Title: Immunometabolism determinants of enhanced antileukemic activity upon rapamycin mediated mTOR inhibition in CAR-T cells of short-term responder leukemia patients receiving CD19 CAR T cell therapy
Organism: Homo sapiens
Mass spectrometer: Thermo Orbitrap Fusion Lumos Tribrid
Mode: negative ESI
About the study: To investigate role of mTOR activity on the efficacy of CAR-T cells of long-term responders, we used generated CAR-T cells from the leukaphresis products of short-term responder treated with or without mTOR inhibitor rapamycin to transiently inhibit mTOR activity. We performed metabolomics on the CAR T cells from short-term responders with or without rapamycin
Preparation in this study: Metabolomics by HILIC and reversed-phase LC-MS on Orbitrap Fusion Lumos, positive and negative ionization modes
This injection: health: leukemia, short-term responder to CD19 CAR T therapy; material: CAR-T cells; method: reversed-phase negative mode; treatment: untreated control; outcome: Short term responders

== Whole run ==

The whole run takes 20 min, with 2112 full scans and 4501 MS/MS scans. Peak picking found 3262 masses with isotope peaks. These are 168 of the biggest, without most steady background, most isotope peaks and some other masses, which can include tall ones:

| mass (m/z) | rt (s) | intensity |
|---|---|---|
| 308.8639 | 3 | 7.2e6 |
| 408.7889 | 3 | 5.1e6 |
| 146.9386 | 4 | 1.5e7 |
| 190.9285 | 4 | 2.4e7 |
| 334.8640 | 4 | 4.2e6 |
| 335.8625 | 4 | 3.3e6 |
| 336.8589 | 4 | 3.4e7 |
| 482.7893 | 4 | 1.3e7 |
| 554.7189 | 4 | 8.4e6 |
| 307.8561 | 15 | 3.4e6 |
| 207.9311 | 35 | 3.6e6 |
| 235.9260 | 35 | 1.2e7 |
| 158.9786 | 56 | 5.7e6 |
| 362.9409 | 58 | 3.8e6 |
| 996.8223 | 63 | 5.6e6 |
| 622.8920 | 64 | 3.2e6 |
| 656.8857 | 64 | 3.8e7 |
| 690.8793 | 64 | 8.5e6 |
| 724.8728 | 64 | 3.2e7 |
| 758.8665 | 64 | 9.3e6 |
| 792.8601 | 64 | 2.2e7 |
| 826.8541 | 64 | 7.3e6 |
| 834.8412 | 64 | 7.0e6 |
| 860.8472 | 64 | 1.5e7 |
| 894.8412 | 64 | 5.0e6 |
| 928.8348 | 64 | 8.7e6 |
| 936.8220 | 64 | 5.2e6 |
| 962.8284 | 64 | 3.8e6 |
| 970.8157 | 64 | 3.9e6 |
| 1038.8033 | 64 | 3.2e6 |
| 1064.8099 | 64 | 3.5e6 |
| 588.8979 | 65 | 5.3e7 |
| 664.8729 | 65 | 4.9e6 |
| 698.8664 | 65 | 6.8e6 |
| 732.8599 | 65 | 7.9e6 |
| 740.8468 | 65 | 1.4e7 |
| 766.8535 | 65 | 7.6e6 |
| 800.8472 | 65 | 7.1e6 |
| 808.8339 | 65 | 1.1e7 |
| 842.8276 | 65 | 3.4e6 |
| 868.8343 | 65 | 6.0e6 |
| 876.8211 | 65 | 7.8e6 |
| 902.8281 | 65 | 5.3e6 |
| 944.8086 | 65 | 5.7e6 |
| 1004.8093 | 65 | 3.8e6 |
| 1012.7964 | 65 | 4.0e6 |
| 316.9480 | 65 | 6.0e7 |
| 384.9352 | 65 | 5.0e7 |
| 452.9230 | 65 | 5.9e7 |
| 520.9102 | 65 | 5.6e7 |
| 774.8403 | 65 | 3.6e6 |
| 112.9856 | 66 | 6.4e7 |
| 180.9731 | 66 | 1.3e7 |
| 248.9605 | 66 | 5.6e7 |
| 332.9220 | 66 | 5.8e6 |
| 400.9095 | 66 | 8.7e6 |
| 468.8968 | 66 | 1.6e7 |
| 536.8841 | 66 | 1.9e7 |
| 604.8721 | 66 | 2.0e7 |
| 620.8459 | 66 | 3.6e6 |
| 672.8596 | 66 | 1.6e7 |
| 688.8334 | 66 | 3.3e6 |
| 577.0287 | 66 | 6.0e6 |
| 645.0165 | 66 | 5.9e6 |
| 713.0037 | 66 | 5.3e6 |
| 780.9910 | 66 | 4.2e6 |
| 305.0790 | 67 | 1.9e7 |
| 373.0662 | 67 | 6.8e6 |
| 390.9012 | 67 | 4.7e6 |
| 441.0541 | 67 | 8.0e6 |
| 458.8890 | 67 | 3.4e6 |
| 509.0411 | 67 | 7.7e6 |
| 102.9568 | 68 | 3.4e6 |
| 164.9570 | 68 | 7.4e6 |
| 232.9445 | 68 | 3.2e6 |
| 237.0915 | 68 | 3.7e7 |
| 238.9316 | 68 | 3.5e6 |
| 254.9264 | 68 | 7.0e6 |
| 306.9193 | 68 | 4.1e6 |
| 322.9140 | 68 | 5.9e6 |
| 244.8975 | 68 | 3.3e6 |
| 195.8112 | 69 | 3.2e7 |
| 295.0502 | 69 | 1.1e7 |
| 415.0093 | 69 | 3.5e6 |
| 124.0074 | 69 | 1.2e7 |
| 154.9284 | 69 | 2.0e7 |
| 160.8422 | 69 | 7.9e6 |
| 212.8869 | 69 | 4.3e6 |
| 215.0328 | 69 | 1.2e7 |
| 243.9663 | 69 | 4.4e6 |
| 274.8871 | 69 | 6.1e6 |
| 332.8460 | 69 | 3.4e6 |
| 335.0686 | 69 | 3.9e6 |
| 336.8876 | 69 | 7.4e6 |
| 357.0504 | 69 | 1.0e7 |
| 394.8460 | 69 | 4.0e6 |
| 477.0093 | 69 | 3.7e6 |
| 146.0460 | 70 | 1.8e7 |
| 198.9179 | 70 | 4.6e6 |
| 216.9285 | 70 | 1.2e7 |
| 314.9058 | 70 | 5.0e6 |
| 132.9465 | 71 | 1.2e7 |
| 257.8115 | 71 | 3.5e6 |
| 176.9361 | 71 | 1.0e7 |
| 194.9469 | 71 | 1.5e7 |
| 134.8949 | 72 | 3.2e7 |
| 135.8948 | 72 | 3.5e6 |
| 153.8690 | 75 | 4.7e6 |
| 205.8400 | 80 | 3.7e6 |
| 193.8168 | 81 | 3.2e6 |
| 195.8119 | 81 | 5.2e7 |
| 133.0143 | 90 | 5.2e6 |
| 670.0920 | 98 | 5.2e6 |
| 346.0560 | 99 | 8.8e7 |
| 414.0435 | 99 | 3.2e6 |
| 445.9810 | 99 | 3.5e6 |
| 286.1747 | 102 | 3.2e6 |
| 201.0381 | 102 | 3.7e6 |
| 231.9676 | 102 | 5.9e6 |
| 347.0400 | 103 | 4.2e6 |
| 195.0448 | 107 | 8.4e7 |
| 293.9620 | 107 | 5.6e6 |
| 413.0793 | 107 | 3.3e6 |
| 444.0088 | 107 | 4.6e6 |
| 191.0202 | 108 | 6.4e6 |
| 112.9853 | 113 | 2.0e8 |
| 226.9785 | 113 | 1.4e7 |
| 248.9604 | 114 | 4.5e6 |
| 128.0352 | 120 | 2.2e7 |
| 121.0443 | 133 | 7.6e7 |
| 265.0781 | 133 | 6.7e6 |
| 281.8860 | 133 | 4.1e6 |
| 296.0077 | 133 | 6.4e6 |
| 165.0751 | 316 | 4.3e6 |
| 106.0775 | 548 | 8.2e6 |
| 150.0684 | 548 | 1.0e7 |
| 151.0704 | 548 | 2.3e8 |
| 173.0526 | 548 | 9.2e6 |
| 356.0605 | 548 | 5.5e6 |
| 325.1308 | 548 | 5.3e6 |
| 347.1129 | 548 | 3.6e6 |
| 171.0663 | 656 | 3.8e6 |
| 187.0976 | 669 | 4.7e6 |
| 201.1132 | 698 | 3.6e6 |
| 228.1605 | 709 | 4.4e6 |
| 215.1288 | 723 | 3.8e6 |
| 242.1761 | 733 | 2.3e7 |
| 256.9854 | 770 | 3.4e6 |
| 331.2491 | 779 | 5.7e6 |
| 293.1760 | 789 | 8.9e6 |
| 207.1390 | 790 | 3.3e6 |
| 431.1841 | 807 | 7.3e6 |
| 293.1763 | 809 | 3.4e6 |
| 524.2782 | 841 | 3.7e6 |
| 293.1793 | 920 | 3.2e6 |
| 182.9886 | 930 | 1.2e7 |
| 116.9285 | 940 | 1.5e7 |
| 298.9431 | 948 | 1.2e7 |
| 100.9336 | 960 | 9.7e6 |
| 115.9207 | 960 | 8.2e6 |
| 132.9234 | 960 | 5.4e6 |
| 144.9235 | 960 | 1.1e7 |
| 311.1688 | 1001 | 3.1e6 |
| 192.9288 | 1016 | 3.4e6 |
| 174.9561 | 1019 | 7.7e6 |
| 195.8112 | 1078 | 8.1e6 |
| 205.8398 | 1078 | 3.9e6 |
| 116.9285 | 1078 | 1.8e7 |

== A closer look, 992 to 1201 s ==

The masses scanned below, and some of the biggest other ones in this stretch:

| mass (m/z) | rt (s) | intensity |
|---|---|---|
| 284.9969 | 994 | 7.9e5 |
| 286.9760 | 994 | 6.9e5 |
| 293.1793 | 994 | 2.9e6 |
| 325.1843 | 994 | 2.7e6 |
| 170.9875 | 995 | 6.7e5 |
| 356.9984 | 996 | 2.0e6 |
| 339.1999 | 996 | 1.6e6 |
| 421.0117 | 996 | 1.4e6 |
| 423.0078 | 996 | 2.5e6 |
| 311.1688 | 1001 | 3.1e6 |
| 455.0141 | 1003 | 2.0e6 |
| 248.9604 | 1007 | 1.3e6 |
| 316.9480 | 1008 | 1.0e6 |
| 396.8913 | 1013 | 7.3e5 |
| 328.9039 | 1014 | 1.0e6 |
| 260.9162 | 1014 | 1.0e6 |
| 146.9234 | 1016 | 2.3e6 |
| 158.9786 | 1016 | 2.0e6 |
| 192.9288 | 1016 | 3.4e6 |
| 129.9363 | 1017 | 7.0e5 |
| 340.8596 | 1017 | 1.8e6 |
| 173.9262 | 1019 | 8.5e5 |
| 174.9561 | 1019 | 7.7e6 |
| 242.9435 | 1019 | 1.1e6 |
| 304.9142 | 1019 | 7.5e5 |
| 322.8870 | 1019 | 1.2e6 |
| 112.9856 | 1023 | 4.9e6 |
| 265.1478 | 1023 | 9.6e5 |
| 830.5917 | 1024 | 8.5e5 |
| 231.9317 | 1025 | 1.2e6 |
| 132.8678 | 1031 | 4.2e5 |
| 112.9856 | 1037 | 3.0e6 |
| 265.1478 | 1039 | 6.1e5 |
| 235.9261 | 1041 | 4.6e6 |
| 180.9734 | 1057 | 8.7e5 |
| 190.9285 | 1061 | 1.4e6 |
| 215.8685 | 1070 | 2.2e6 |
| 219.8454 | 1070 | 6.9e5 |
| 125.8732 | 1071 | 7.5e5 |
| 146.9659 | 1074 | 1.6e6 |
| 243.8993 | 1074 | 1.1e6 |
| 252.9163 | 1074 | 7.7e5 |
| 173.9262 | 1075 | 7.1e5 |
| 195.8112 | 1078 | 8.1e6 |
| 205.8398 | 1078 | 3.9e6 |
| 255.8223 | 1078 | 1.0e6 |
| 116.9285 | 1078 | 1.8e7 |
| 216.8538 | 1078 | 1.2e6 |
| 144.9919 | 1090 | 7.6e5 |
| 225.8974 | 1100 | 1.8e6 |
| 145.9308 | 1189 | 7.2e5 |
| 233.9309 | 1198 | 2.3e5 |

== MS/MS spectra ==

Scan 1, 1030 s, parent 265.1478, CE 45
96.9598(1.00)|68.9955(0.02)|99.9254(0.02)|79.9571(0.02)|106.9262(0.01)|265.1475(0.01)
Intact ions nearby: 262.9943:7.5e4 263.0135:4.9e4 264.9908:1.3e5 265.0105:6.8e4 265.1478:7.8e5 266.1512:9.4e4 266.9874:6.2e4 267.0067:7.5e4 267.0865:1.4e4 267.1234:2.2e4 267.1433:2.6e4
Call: [M-H]- of C12H26O4S: Dodecyl sulfate, CCCCCCCCCCCCOS(=O)(=O)O, or an isomer much like it. Class: Organic sulfuric acids and derivatives.
Assigned peaks:
- 96.9598 = HO4S-
- 265.1475 = precursor

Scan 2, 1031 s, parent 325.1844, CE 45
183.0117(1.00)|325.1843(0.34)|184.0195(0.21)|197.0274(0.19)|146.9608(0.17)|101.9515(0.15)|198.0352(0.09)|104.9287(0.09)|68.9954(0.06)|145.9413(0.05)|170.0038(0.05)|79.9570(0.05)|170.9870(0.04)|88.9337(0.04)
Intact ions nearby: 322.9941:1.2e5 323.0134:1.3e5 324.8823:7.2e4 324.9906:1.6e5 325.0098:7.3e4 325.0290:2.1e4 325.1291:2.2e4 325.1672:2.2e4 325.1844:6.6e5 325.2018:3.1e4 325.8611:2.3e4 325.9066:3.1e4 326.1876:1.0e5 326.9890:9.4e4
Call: Ion C18H29O3S-, likely [M-H]- of C18H30O3S; structure open. Class: Benzene and substituted derivatives.
Assigned peaks:
- 183.0117 = C8H7O3S-
- 184.0195 = C8H8O3S-•
- 197.0274 = C9H9O3S-
- 325.1843 = precursor
Structure candidates for C18H30O3S [M-H]-, most likely first:
- 30% 4-dodecan-2-ylbenzenesulfonic acid, CCCCCCCCCCC(C)c1ccc(S(=O)(=O)O)cc1
- 10% 4-dodecan-3-ylbenzenesulfonic acid, CCCCCCCCCC(CC)c1ccc(S(=O)(=O)O)cc1
- 3% Dodecylbenzenesulfonic acid, CCCCCCCCCCCCc1ccc(S(=O)(=O)O)cc1
- 57% not listed

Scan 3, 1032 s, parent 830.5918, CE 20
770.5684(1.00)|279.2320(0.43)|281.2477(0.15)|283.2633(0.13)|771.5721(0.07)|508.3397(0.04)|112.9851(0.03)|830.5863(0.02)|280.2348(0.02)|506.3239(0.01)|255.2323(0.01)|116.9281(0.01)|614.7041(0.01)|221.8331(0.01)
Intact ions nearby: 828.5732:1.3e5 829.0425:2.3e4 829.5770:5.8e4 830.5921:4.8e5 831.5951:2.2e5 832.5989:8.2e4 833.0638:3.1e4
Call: Ion C45H85NO10P-, likely [M+HCOO]- of C44H84NO8P; structure open. Class: Glycerophospholipids.
Assigned peaks:
- 279.2320 = C18H31O2-
- 281.2477 = C18H33O2-
- 283.2633 = C18H35O2-
- 770.5684 = C43H81NO8P- (C2H4O2 lost)
- 830.5863 = precursor

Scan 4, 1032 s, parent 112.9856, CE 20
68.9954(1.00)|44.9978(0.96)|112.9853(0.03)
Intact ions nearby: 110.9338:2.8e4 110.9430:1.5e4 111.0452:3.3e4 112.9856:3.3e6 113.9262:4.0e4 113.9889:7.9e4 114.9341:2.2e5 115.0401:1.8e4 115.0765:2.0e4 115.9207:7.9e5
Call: The ion is C2F3O2-. Class: Carboxylic acids and derivatives. Possibly formed in the source.
Assigned peaks:
- 68.9954 = CF3- (CO2 lost)
- 112.9853 = precursor

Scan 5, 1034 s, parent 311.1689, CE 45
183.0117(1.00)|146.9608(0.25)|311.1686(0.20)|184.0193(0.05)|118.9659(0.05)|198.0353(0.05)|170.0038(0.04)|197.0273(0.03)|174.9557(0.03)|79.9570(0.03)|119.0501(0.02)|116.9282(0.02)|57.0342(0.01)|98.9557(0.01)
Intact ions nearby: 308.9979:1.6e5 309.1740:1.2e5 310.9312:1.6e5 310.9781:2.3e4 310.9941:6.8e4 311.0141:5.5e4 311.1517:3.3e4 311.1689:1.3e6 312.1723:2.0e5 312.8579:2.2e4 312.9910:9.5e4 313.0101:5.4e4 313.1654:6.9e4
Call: Ion C17H27O3S-, likely [M-H]- of C17H28O3S; structure open. Class: Benzene and substituted derivatives.
Assigned peaks:
- 183.0117 = C8H7O3S-
- 311.1686 = precursor
Structure candidates for C17H28O3S [M-H]-, most likely first:
- 12% 4-undecan-3-ylbenzenesulfonic acid, CCCCCCCCC(CC)c1ccc(S(=O)(=O)O)cc1
- 11% 4-undecan-6-ylbenzenesulfonic acid, CCCCCC(CCCCC)c1ccc(S(=O)(=O)O)cc1
- 6% 4-undecan-2-ylbenzenesulfonic acid, CCCCCCCCCC(C)c1ccc(S(=O)(=O)O)cc1
- 5% C11-LAS, CCCCCCC(CCCC)c1ccc(S(=O)(=O)O)cc1
- 66% not listed

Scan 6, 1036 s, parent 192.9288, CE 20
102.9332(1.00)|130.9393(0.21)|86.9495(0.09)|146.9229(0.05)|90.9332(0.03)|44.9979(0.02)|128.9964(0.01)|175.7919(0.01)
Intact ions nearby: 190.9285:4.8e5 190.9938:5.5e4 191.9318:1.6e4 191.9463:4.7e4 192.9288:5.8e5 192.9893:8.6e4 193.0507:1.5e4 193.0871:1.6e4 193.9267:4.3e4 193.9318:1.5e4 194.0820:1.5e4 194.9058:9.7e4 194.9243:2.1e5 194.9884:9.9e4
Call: Reads as inorganic or metal-containing ion.

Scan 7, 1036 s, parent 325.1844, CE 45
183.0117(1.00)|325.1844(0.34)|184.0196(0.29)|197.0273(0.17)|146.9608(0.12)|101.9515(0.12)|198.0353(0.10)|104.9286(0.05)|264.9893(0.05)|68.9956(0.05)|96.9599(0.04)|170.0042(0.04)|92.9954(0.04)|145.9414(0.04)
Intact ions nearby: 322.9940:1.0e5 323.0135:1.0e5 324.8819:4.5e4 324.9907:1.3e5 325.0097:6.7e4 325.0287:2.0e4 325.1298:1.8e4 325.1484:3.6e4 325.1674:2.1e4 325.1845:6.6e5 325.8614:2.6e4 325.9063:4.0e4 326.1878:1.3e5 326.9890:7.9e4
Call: Ion C18H29O3S-, likely [M-H]- of C18H30O3S; structure open. Class: Benzene and substituted derivatives.
Assigned peaks:
- 183.0117 = C8H7O3S-
- 184.0196 = C8H8O3S-•
- 197.0273 = C9H9O3S-
- 198.0353 = C9H10O3S-•
- 325.1844 = precursor
Structure candidates for C18H30O3S [M-H]-, most likely first:
- 30% 4-dodecan-2-ylbenzenesulfonic acid, CCCCCCCCCCC(C)c1ccc(S(=O)(=O)O)cc1
- 10% 4-dodecan-3-ylbenzenesulfonic acid, CCCCCCCCCC(CC)c1ccc(S(=O)(=O)O)cc1
- 3% Dodecylbenzenesulfonic acid, CCCCCCCCCCCCc1ccc(S(=O)(=O)O)cc1
- 57% not listed

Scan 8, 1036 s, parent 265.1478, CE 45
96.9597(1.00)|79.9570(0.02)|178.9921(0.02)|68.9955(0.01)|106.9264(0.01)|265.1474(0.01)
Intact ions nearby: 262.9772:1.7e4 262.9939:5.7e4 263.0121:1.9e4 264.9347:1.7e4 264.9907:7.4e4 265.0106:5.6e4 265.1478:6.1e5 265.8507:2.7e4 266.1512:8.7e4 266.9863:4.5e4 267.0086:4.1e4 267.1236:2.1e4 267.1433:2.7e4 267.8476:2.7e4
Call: [M-H]- of C12H26O4S: Dodecyl sulfate, CCCCCCCCCCCCOS(=O)(=O)O, or an isomer much like it. Class: Organic sulfuric acids and derivatives.
Assigned peaks:
- 96.9597 = HO4S-
- 265.1474 = precursor

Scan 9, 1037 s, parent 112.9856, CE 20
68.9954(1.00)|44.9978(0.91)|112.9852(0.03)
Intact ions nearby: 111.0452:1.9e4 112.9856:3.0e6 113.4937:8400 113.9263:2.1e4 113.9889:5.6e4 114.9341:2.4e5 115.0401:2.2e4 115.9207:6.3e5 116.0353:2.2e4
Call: The ion is C2F3O2-. Class: Carboxylic acids and derivatives. Possibly formed in the source.
Assigned peaks:
- 68.9954 = CF3- (CO2 lost)
- 112.9852 = precursor

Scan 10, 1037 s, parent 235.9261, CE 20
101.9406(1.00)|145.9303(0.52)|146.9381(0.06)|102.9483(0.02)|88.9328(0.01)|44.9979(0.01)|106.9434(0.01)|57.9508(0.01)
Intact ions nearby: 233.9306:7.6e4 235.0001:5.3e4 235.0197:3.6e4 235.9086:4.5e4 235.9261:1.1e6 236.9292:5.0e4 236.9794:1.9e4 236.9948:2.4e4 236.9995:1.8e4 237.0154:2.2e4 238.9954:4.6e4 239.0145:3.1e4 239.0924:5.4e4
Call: Reads as inorganic or metal-containing ion.

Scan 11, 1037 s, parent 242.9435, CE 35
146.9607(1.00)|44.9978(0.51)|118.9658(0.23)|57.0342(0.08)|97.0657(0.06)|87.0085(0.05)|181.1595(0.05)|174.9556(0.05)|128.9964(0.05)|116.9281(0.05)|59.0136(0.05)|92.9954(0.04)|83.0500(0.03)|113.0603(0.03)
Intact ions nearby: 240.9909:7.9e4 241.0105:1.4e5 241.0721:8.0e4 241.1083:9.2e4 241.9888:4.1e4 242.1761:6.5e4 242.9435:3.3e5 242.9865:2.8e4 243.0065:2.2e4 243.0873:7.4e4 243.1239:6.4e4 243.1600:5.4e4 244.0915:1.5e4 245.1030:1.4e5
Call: Unassigned.

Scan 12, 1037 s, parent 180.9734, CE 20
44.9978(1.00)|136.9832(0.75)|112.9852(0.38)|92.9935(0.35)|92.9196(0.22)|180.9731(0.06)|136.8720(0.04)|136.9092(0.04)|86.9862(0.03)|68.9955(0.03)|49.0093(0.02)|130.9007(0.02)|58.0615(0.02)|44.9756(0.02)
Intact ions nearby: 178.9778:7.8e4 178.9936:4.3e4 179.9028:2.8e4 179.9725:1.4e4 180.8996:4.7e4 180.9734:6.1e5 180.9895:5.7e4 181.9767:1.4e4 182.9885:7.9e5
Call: Reads as inorganic or metal-containing ion.

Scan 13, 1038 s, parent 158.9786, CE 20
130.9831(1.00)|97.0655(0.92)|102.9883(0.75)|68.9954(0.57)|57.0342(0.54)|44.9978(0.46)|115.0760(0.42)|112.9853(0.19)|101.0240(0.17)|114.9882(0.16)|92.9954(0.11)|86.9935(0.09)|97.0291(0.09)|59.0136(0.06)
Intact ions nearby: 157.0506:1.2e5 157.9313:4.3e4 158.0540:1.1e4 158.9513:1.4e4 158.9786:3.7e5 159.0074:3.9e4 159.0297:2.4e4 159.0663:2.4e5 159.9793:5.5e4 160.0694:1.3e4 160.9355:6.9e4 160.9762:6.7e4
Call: Probably not a sample metabolite as such: magnesium adduct ion, MgC4H2NO3Na-.

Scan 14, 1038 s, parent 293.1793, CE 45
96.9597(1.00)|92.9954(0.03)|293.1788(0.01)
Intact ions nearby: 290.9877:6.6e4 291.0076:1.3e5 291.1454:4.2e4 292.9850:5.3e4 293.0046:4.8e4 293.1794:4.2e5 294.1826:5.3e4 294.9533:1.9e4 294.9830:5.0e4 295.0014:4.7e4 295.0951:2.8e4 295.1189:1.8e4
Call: Ion C14H29O4S-, likely [M-H]- of C14H30O4S; structure open. Class: Organic sulfuric acids and derivatives.
Assigned peaks:
- 96.9597 = HO4S-
- 293.1788 = precursor
Structure candidates for C14H30O4S [M-H]-, most likely first:
- 49% sodium-tetradecyl-sulfate, CCCCC(CC)CCC(CC(C)C)OS(=O)(=O)O
- 9% Myristyl sulfate, CCCCCCCCCCCCCCOS(=O)(=O)O
- 3% tetradecan-2-yl hydrogen sulfate, CCCCCCCCCCCCC(C)OS(=O)(=O)O
- 39% not listed

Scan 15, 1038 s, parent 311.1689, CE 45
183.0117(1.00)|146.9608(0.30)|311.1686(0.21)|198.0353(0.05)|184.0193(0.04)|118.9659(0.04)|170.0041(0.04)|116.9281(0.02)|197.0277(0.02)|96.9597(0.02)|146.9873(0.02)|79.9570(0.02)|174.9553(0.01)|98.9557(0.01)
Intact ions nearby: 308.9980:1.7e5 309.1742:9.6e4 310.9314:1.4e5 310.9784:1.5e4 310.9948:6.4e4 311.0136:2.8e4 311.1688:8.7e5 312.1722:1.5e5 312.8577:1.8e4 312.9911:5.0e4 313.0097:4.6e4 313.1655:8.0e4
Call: Ion C17H27O3S-, likely [M-H]- of C17H28O3S; structure open. Class: Benzene and substituted derivatives.
Assigned peaks:
- 183.0117 = C8H7O3S-
- 311.1686 = precursor
Structure candidates for C17H28O3S [M-H]-, most likely first:
- 12% 4-undecan-3-ylbenzenesulfonic acid, CCCCCCCCC(CC)c1ccc(S(=O)(=O)O)cc1
- 11% 4-undecan-6-ylbenzenesulfonic acid, CCCCCC(CCCCC)c1ccc(S(=O)(=O)O)cc1
- 6% 4-undecan-2-ylbenzenesulfonic acid, CCCCCCCCCC(C)c1ccc(S(=O)(=O)O)cc1
- 5% C11-LAS, CCCCCCC(CCCC)c1ccc(S(=O)(=O)O)cc1
- 66% not listed

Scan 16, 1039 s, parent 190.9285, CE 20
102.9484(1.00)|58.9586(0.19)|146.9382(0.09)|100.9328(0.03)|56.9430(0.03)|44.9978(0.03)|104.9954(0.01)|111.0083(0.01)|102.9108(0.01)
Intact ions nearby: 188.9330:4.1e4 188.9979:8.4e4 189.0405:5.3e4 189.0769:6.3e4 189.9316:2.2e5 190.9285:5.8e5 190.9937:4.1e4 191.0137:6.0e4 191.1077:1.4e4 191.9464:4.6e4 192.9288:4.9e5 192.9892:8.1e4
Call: Reads as inorganic or metal-containing ion.

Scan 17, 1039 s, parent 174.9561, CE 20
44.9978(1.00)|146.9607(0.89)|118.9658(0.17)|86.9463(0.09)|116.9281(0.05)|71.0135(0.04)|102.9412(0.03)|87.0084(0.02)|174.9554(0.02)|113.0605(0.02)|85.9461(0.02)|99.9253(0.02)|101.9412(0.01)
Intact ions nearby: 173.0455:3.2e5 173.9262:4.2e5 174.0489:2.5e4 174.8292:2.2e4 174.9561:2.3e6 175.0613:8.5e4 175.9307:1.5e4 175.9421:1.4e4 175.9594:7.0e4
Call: Reads as inorganic or metal-containing ion.

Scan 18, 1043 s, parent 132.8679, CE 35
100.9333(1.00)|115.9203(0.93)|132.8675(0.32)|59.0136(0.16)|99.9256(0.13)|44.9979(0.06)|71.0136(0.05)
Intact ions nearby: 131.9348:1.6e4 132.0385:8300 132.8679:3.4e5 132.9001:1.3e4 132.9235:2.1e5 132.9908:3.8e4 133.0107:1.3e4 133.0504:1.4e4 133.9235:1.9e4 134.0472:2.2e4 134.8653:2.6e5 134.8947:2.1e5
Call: No confident match or formula.

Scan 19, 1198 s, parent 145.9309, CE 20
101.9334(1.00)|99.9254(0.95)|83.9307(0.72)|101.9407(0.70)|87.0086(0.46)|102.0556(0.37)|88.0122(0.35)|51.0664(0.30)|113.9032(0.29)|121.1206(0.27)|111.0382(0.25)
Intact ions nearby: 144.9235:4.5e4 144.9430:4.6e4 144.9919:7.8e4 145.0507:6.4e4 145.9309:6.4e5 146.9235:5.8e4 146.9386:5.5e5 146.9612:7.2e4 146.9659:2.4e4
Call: Reads as inorganic or metal-containing ion.

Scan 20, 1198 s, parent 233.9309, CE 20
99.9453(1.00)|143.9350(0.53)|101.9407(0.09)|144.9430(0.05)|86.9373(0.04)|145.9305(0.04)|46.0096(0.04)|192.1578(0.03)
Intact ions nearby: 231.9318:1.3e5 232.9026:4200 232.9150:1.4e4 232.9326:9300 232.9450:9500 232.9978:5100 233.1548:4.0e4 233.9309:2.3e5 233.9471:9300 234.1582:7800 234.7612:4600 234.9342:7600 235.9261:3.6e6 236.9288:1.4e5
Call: Reads as inorganic or metal-containing ion.

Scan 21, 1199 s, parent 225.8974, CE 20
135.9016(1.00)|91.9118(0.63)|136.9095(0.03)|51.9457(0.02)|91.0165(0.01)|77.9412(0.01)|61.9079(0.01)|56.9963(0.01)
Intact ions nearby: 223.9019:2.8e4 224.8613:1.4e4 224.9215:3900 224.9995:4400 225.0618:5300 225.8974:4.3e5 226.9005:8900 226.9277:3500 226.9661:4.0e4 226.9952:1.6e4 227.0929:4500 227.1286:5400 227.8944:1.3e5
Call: Reads as inorganic or metal-containing ion.

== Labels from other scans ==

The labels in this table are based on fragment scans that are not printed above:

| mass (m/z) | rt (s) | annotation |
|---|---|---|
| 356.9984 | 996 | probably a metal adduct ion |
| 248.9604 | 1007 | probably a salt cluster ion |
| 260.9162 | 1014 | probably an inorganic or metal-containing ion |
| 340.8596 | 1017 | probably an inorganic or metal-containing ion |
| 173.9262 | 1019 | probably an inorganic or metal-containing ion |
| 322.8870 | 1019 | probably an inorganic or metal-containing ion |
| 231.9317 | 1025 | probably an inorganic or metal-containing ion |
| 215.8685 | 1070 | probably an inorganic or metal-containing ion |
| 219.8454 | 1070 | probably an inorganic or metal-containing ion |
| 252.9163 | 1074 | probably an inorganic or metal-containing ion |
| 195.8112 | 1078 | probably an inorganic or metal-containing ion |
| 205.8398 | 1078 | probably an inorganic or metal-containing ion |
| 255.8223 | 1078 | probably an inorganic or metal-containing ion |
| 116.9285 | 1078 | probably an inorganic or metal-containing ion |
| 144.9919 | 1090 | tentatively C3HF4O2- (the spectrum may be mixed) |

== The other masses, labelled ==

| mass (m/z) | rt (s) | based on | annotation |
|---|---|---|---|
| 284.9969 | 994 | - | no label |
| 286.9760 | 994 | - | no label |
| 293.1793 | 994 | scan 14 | probably C14H30O4S [M-H]- |
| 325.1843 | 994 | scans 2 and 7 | probably C18H30O3S [M-H]- |
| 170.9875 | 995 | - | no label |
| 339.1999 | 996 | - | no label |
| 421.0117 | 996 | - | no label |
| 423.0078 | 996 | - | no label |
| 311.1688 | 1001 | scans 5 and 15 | probably C17H28O3S [M-H]- |
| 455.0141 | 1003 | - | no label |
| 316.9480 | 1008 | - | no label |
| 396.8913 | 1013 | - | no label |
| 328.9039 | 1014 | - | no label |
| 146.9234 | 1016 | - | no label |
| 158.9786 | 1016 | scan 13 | probably a magnesium adduct ion |
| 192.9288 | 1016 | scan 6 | probably an inorganic or metal-containing ion |
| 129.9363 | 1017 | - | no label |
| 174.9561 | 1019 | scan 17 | probably an inorganic or metal-containing ion |
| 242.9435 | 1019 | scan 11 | no label |
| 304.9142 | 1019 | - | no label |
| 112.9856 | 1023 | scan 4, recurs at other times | C2F3O2- (perhaps background, or a peak's tail) |
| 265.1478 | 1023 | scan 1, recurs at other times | Dodecyl sulfate or an isomer, C12H26O4S [M-H]-, usually a lab contaminant (perhaps background, or a peak's tail) |
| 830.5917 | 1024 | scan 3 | probably C44H84NO8P [M+HCOO]- |
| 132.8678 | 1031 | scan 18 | no label |
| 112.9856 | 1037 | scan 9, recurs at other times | C2F3O2- (perhaps background, or a peak's tail) |
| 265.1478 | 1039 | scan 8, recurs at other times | Dodecyl sulfate or an isomer, C12H26O4S [M-H]-, usually a lab contaminant (perhaps background, or a peak's tail) |
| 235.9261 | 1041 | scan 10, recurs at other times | probably an inorganic or metal-containing ion (perhaps background, or a peak's tail) |
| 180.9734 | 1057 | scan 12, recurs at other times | probably an inorganic or metal-containing ion (perhaps background, or a peak's tail) |
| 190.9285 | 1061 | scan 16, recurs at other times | probably an inorganic or metal-containing ion (perhaps background, or a peak's tail) |
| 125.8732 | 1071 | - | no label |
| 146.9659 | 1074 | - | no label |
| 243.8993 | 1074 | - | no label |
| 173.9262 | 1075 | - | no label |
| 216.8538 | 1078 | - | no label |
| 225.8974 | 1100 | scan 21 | probably an inorganic or metal-containing ion |
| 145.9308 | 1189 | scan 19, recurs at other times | probably an inorganic or metal-containing ion (perhaps background, or a peak's tail) |
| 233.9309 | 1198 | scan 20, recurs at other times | probably an inorganic or metal-containing ion (perhaps background, or a peak's tail) |